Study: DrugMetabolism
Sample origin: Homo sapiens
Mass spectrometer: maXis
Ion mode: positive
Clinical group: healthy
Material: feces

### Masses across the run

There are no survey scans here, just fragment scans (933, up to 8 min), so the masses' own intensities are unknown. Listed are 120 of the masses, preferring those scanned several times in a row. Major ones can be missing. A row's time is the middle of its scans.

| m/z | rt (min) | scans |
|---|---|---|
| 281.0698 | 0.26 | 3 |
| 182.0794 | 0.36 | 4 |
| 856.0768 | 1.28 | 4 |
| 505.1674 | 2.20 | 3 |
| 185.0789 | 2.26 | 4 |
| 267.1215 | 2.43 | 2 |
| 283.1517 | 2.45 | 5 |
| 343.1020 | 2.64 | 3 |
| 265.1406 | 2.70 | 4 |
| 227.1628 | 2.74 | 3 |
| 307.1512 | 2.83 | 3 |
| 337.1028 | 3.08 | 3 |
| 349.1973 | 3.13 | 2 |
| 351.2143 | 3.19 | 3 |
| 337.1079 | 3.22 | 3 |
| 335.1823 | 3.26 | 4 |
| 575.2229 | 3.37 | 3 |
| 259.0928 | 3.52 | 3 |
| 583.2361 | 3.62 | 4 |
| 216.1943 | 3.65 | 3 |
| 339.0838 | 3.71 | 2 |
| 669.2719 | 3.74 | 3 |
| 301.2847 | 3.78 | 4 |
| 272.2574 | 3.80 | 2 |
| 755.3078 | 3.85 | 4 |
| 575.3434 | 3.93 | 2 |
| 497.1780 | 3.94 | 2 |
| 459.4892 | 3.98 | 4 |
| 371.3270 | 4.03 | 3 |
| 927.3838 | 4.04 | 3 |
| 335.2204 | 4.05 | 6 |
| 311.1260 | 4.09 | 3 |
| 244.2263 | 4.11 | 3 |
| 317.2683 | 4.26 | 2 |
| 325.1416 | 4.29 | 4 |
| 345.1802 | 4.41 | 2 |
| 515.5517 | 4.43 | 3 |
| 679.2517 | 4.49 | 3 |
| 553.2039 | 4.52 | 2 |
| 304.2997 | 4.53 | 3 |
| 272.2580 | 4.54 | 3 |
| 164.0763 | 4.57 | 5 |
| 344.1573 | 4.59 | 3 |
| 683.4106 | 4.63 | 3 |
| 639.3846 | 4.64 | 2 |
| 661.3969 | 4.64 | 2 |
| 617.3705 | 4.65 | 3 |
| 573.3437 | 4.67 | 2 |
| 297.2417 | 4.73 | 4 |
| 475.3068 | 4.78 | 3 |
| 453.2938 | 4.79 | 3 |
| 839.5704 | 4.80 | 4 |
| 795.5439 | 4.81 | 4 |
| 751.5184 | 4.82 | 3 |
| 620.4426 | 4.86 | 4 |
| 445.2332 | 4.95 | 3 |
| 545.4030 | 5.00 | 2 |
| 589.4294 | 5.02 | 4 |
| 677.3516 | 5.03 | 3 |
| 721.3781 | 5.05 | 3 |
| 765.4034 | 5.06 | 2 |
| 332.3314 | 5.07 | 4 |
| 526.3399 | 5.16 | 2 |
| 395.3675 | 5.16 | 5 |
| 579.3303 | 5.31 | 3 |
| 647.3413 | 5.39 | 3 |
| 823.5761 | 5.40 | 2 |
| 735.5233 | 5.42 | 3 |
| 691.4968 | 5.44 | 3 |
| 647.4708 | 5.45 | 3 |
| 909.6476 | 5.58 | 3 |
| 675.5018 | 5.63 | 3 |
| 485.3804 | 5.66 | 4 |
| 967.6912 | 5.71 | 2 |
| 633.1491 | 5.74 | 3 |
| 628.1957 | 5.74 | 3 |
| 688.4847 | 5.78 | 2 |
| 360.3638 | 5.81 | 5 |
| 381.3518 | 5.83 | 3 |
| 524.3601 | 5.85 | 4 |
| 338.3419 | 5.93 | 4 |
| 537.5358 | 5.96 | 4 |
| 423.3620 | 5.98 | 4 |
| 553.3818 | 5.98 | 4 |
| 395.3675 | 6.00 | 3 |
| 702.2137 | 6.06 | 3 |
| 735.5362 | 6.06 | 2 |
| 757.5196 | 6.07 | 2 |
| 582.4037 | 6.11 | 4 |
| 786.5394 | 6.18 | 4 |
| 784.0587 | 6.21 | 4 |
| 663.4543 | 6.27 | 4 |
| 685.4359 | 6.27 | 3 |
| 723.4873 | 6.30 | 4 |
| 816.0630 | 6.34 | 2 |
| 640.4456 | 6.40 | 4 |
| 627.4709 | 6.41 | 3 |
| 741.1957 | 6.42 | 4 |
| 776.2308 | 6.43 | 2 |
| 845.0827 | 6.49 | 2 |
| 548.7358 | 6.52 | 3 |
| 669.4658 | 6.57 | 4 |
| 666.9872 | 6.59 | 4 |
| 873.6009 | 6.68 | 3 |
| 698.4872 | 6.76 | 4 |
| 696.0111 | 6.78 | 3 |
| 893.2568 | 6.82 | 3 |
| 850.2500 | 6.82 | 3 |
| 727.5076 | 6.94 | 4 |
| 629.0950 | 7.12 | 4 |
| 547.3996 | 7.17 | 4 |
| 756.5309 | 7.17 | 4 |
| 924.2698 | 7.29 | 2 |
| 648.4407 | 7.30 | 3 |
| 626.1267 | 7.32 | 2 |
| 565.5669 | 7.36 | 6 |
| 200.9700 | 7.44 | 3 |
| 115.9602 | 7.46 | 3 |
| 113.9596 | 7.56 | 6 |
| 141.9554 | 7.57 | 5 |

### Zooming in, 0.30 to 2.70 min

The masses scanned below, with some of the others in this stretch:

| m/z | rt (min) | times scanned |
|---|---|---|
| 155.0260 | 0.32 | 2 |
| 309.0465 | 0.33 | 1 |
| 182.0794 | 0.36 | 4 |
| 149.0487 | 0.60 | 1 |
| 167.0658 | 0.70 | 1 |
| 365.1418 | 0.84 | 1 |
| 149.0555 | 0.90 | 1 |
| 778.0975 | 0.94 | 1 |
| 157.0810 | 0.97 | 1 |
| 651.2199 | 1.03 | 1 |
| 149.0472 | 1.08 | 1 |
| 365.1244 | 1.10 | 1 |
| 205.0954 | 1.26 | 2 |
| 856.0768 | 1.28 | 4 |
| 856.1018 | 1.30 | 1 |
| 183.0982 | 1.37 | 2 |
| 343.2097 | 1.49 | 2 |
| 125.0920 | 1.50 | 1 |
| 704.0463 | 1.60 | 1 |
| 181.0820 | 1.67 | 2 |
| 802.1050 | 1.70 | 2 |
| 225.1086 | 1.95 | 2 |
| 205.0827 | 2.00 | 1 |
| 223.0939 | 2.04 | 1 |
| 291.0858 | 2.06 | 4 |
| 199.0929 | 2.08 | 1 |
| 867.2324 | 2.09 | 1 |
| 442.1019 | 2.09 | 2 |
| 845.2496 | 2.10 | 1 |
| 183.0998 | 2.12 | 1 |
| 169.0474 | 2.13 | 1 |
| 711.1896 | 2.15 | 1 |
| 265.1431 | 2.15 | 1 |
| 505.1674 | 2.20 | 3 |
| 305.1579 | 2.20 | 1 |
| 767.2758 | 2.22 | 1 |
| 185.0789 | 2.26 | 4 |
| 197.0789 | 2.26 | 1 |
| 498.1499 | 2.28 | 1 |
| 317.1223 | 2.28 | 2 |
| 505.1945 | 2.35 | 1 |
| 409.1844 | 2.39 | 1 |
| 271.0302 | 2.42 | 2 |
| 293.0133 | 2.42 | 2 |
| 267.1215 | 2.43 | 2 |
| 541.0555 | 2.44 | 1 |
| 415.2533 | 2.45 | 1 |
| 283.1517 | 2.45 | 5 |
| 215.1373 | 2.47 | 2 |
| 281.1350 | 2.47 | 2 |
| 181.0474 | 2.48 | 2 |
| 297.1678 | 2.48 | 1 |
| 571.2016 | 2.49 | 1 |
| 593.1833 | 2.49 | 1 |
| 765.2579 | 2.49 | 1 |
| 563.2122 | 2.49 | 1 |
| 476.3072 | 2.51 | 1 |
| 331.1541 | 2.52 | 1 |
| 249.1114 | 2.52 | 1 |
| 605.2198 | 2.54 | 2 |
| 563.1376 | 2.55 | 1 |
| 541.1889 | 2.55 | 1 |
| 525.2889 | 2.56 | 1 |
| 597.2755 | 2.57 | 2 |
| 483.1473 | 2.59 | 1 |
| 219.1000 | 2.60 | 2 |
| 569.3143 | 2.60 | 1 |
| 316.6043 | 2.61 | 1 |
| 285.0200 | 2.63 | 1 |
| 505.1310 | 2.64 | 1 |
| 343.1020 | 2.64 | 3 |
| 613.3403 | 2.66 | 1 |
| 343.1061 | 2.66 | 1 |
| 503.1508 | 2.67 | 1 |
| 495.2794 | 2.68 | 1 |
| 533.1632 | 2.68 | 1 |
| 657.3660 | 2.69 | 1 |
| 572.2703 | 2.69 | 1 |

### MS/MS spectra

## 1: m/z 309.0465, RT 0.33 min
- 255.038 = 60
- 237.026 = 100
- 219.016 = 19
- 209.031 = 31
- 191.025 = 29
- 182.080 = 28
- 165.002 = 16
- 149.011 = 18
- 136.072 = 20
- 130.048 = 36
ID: Tentative formulas, best first: C7H15N2NaO8P+, score 0.43.

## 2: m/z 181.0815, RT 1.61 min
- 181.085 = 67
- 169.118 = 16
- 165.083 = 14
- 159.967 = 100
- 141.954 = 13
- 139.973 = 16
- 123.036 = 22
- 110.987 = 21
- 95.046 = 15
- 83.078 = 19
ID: Likely inorganic or metal-containing ion. A better scan would help confirm this. Confidence 0.67.

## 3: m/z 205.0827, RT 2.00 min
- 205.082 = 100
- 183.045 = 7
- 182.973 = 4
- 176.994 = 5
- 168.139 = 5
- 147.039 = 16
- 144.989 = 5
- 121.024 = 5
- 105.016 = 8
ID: Ion formula probably C10H14NaO3+. A better scan would help confirm this.

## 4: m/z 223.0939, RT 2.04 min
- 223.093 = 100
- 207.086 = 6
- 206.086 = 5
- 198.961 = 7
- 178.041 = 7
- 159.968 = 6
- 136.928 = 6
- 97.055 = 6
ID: Ion formula probably C10H16NaO4+. A better scan would help confirm this.

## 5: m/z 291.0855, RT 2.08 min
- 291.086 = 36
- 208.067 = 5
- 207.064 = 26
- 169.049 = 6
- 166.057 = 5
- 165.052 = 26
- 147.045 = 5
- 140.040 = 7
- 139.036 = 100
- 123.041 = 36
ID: Composition C15H15O6+; not identified further. A better scan would help confirm this. Some main peaks are unassigned, so the spectrum may be mixed.

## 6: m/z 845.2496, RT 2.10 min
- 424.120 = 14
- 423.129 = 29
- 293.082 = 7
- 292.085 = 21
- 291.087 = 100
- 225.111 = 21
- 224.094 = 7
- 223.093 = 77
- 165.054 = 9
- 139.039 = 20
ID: Ion formula probably C40H45O20+. Confidence 0.83. Class: Flavonoids.
Fragment ions: 293.082 = C18H13O4+ | 291.087 = C15H15O6+ | 225.111 = C12H17O4+ | 165.054 = C9H9O3+ | 139.039 = C7H7O3+

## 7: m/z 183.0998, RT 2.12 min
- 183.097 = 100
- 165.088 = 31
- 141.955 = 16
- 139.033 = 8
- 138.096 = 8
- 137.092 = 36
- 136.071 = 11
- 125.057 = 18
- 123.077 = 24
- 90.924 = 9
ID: Neutral losses: H2O to 165.088, C2H4O2 to 123.077.

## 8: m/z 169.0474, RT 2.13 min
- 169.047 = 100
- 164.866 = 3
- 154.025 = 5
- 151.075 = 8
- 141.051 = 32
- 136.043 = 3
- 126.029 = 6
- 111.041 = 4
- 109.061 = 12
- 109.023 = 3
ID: Ion formula probably C8H9O4+. A better scan would help confirm this.

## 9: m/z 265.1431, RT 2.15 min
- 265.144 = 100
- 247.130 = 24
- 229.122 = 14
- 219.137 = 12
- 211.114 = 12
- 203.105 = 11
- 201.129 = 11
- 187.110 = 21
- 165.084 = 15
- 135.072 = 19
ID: Composition C15H21O4+; not identified further.

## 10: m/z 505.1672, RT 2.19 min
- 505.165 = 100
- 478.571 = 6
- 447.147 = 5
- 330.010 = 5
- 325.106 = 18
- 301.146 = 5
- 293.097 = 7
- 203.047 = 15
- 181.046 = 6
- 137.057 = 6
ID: Ion C23H30NaO11+, likely [M+Na]+ of C23H30O11; structure open. A better scan would help confirm this. Confidence 0.73.
Candidates for C23H30O11 [M+Na]+, with the chance of each: Hovetrichoside A, COc1cc(C(CO)C(OC2OC(CO)C(O)C(O)C2O)c2ccc(O)c(OC)c2)ccc1O, p=10% | other, p=90%
Fragment ions: 505.165 = C23H30NaO11+ precursor | 325.106 = C17H18NaO5+ (loss of C6H12O6) | 301.146 = C11H25O9+ | 293.097 = C13H18NaO6+ | 181.046 = C7H10NaO4+ | 137.057 = C6H10NaO2+

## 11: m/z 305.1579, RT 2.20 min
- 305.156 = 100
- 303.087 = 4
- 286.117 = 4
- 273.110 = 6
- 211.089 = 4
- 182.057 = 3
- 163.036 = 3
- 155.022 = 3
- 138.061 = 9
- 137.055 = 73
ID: [M+Na]+ of C12H26O7; best candidate, uncertain: Hexaethylene glycol, OCCOCCOCCOCCOCCOCCO. This ion alone may not settle the call. Confidence 0.54.

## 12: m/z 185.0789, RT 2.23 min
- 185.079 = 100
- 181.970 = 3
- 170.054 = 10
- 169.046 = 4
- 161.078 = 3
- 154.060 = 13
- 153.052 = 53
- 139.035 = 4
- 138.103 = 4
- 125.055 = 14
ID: Composition C9H13O4+; not identified further. May be an in-source fragment.

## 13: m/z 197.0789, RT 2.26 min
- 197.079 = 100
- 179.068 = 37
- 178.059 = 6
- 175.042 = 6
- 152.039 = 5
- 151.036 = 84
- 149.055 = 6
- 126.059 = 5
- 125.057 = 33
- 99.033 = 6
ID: Composition C10H13O4+; not identified further. A better scan would help confirm this.

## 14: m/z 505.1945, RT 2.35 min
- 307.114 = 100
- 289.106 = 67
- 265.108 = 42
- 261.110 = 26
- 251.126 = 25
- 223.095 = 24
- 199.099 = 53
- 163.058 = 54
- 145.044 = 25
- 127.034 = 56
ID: Ion formula probably C22H33O13+. A better scan would help confirm this.

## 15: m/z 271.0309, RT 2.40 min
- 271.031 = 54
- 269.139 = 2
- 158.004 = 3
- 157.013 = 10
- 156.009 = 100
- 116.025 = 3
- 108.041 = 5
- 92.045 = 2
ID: Level 2: sulfamethizole | C9H10N4O2S2 | [M+H]+ | Cc1nnc(NS(=O)(=O)c2ccc(N)cc2)s1. Compound class: Benzenoids / Benzene and substituted derivatives.

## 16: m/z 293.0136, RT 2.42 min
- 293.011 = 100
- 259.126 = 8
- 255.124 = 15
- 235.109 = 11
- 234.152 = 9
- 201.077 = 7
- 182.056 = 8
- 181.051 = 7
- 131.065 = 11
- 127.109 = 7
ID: Comes out with scan 15, and together they fit one molecule, C9H10N4O2S2, as [M+H]+ there and [M+Na]+ here. So this ion is probably C9H10N4NaO2S2+.

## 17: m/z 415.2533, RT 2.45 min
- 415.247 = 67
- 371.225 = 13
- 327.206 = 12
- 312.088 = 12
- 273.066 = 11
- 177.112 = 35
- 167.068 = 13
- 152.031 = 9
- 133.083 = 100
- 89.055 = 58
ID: Ion formula probably C18H39O10+. Some main peaks are unassigned, so the spectrum may be mixed.

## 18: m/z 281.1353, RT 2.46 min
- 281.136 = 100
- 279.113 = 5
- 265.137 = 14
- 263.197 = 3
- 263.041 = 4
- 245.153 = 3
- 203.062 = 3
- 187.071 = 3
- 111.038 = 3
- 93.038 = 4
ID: Ion formula probably C15H21O5+. A better scan would help confirm this.

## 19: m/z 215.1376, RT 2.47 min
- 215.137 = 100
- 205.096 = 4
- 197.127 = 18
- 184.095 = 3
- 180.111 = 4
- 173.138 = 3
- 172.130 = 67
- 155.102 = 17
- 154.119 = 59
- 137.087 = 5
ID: Composition C10H19N2O3+; not identified further. A better scan would help confirm this. Some main peaks are unassigned, so the spectrum may be mixed.

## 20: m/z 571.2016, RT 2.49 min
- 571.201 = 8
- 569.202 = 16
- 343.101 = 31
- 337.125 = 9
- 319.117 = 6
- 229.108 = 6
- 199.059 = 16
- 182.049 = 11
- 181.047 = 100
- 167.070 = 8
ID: Ion C26H35O14+, likely [M+H]+ of C26H34O14; structure open. Some main peaks are unassigned, so the spectrum may be mixed.

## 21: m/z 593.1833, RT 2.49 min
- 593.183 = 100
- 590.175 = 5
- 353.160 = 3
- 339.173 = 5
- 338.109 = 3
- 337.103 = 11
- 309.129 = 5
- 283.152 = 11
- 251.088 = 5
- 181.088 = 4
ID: Elutes with scan 20, and together they fit one molecule, C26H34O14, as [M+H]+ there and [M+Na]+ here. The ion is then C26H34NaO14+.
Fragment ions: 593.183 = C26H34NaO14+ precursor | 353.160 = C18H25O7+ | 337.103 = C18H18NaO5+

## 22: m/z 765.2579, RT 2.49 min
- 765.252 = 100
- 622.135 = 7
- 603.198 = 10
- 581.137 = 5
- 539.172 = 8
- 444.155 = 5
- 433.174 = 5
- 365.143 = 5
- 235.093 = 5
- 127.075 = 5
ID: [M+Na]+ of C34H46O18; probably Eleutheroside E, COc1cc(C2OCC3C(c4cc(OC)c(OC5OC(CO)C(O)C(O)C5O)c(OC)c4)OCC23)cc(OC)c1OC1OC(CO)C(O)C(O)C1O or a near isomer. A better scan would help confirm this. Confidence 0.73.
Fragment ions: 765.252 = C34H46NaO18+ precursor | 603.198 = C28H36NaO13+ (loss of C6H10O5) | 581.137 = C22H29O18+ (loss of C12H17Na) | 235.093 = C11H16NaO4+ | 127.075 = C7H11O2+

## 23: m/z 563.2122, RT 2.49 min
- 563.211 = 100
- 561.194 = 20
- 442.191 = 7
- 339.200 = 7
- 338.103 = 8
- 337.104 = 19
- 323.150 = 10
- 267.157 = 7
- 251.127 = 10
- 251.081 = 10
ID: Ion formula probably C28H35O12+. A better scan would help confirm this.

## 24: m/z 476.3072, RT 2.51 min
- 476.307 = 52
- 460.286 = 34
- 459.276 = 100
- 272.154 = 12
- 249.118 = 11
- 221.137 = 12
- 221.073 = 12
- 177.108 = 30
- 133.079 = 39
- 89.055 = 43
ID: Ion formula probably C20H46NO11+. A better scan would help confirm this.

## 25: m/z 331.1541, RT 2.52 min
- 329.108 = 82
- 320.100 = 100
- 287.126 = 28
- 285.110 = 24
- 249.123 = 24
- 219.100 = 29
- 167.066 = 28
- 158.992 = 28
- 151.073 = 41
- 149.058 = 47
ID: Ion formula probably C19H23O5+. Some main peaks are unassigned, so the spectrum may be mixed.

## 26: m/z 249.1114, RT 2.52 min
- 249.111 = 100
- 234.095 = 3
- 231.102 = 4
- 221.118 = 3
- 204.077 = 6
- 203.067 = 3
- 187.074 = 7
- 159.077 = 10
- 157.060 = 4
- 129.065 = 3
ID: Ion formula probably C14H17O4+.

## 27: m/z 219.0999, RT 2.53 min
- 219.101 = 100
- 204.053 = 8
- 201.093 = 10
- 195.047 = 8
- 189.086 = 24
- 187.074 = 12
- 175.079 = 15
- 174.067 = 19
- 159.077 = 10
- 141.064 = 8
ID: Composition C13H15O3+; not identified further. A better scan would help confirm this.

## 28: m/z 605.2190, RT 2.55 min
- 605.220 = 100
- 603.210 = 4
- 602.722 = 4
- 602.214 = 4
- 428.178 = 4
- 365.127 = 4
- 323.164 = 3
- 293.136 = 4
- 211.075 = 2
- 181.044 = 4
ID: Composition C28H38NaO13+; not identified further. Confidence 0.95. Class: Lignan glycosides. A better scan would help confirm this.
Fragment ions: 605.220 = C28H38NaO13+ precursor | 365.127 = C11H25O13+ | 323.164 = C21H23O3+ | 211.075 = C14H11O2+

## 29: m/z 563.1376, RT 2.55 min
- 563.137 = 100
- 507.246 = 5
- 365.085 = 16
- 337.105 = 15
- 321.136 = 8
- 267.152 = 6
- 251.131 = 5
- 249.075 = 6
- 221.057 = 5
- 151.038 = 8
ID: Ion formula probably C24H28NaO14+. This spectrum alone may not be enough to confirm it. Confidence 0.61.
Candidates for C24H28O14 [M+Na]+, with the chance of each: COc1cc(C(=O)OCC2OC(OC(=O)c3cc(OC)c(O)c(OC)c3)C(O)C(O)C2O)cc(OC)c1O, p=19% | COc1cc(C(=O)OCC2OC(Oc3c(OC)cc(C(=O)O)cc3OC)C(O)C(O)C2O)cc(OC)c1O, p=17% | other, p=64%
Fragment ions: 563.137 = C24H28NaO14+ precursor | 151.038 = C8H7O3+

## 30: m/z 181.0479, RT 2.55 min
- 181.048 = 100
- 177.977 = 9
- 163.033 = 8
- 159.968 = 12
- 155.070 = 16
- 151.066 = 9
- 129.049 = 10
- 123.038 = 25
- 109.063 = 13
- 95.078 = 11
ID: Ion formula probably C9H9O4+. A better scan would help confirm this.

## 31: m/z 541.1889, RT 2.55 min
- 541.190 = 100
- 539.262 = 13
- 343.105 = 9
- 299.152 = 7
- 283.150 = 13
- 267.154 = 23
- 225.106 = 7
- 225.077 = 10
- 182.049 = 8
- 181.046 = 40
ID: Ion C23H34NaO13+, likely [M+Na]+ of C23H34O13; structure open. This ion alone may not settle the call. Confidence 0.70.
Fragment ions: 541.190 = C23H34NaO13+ precursor | 267.154 = C13H24NaO4+ | 225.077 = C11H13O5+ | 181.046 = C7H10NaO4+

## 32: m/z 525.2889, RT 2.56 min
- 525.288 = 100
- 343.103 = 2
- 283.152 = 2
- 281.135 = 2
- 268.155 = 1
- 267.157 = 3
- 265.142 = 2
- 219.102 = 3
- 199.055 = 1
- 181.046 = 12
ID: Likely undecaethylene glycol, OCCOCCOCCOCCOCCOCCOCCOCCOCCOCCOCCO (C22H46O12, [M+Na]+). Confidence 0.76. Class: Organooxygen compounds. This ion alone may not settle the call.
Fragment ions: 525.288 = C22H46NaO12+ precursor | 219.102 = C13H15O3+

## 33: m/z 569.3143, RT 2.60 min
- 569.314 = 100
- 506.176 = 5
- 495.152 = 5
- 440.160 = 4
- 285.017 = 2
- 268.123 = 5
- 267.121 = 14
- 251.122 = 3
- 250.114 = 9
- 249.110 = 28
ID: Likely dodecaethylene glycol, OCCOCCOCCOCCOCCOCCOCCOCCOCCOCCOCCOCCO (C24H50O13, [M+Na]+). Confidence 0.76. Class: Organooxygen compounds. This ion alone may not settle the call.

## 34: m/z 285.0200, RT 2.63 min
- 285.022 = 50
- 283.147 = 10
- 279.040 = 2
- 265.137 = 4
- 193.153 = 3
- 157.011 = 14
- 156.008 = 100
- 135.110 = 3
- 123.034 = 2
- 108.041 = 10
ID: [M+H]+ of C10H9ClN4O2S; best candidate, uncertain: Sulfaclozine, Nc1ccc(S(=O)(=O)Nc2cncc(Cl)n2)cc1. Confidence 0.52. Class: Benzene and substituted derivatives. A better scan would help confirm this.
Candidates for C10H9ClN4O2S [M+H]+, with the chance of each: Sulfaclozine, Nc1ccc(S(=O)(=O)Nc2cncc(Cl)n2)cc1, p=52% | Sulfachloropyridazine, Nc1ccc(S(=O)(=O)Nc2ccc(Cl)nn2)cc1, p=31% | other, p=17%

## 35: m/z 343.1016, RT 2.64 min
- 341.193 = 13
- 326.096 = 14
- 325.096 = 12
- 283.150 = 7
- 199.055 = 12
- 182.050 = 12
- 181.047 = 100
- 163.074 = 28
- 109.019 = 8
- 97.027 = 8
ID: Composition C15H19O9+; not identified further. A better scan would help confirm this. Confidence 0.95.
Candidates for C15H20O10 [M+H-H2O]+, with the chance of each: COc1cc(C(=O)OCC2OC(O)C(O)C(O)C2O)cc(OC)c1O, p=25% | Benzoic acid + 1O, 2MeO, O-Hex, COc1cc(C(=O)OC2OC(CO)C(O)C(O)C2O)cc(OC)c1O, p=5% | other, p=70%
Fragment ions: 181.047 = C9H9O4+ (loss of C6H10O5) | 163.074 = C10H11O2+ (loss of C5H8O7) | 97.027 = C5H5O2+

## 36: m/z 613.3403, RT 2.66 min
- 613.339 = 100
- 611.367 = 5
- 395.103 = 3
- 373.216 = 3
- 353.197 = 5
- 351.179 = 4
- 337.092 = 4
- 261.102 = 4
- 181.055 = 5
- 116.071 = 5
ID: Ion formula probably C26H54NaO14+. This ion alone may not settle the call.

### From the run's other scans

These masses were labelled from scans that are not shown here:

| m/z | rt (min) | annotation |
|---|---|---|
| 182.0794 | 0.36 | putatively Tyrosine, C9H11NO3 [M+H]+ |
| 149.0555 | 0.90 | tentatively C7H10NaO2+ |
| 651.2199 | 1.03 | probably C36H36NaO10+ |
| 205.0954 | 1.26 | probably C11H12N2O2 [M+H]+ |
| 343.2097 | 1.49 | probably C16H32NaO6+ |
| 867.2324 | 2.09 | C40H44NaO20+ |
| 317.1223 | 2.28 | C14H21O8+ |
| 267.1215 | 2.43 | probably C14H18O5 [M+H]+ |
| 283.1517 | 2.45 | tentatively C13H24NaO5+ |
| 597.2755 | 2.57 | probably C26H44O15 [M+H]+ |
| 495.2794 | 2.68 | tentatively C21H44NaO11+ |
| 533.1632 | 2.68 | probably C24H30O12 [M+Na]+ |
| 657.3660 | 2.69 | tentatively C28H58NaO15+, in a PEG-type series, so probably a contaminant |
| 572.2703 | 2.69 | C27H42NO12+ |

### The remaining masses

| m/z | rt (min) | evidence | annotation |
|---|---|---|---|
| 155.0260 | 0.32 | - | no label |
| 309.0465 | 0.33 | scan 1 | no label |
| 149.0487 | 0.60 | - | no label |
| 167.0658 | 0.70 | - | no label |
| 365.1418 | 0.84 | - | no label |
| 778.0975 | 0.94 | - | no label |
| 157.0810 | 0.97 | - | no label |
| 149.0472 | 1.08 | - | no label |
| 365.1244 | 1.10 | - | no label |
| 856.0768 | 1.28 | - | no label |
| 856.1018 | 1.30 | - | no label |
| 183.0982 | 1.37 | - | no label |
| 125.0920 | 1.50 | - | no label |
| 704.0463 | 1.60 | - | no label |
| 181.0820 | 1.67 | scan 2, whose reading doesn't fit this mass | no label |
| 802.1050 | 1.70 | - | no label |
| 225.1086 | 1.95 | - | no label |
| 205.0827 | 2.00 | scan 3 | tentatively C10H14NaO3+ |
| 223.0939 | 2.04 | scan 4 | tentatively C10H16NaO4+ |
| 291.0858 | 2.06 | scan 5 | probably C15H15O6+ (the spectrum may be mixed) |
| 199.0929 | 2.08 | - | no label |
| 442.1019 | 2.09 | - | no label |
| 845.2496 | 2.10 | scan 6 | tentatively C40H45O20+ |
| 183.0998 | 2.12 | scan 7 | no label |
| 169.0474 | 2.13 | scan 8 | tentatively C8H9O4+ |
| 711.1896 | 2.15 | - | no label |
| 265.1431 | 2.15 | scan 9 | probably C15H21O4+ |
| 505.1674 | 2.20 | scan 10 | probably C23H30O11 [M+Na]+ |
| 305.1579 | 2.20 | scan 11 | tentatively Hexaethylene glycol, C12H26O7 [M+Na]+, usually a lab contaminant |
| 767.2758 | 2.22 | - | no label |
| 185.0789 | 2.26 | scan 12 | probably C9H13O4+ |
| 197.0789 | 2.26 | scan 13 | probably C10H13O4+ |
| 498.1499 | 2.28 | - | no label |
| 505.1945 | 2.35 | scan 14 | tentatively C22H33O13+ |
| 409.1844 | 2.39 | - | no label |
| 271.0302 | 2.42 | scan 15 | putatively sulfamethizole, C9H10N4O2S2 [M+H]+, often an added standard |
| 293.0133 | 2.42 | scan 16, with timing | probably [M+Na]+ of the molecule that gives 271.0302 (putatively sulfamethizole), often an added standard |
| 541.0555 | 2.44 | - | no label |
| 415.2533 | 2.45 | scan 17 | tentatively C18H39O10+ (the spectrum may be mixed) |
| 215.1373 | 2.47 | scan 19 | probably C10H19N2O3+ (the spectrum may be mixed) |
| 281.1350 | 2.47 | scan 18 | tentatively C15H21O5+ |
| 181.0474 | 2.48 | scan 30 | tentatively C9H9O4+ |
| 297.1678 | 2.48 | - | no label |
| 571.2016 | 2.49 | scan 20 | probably C26H34O14 [M+H]+ (the spectrum may be mixed) |
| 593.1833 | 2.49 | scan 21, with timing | probably [M+Na]+ of the molecule that gives 571.2016 (C26H34O14) |
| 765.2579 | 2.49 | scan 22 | likely Eleutheroside E or an isomer, C34H46O18 [M+Na]+ |
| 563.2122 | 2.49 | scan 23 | tentatively C28H35O12+ |
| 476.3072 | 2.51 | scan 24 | tentatively C20H46NO11+ |
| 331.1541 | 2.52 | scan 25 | tentatively C19H23O5+ (the spectrum may be mixed) |
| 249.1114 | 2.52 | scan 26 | tentatively C14H17O4+ |
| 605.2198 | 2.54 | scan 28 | probably C28H38NaO13+ |
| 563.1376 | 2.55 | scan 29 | tentatively C24H28NaO14+ |
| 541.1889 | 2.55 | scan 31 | probably C23H34O13 [M+Na]+ |
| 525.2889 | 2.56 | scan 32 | likely undecaethylene glycol, C22H46O12 [M+Na]+, usually a lab contaminant |
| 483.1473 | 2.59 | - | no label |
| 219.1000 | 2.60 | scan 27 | probably C13H15O3+ |
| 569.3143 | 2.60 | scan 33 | likely dodecaethylene glycol, C24H50O13 [M+Na]+, usually a lab contaminant |
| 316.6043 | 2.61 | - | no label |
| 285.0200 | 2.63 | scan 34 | tentatively Sulfaclozine, C10H9ClN4O2S [M+H]+, often an added standard |
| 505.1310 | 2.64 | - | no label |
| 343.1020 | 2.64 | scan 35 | probably C15H19O9+ |
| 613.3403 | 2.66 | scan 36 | tentatively C26H54NaO14+, in a PEG-type series, so probably a contaminant |
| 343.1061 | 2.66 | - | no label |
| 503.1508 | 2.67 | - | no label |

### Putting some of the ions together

- At 2.42 min, 2 masses probably come from one molecule, putatively sulfamethizole (C9H10N4O2S2), often an added standard: 271.0302 [M+H]+ and 293.0133 [M+Na]+.
- At 2.49 min, 2 masses probably come from one molecule, C26H34O14: 571.2016 [M+H]+ and 593.1833 [M+Na]+.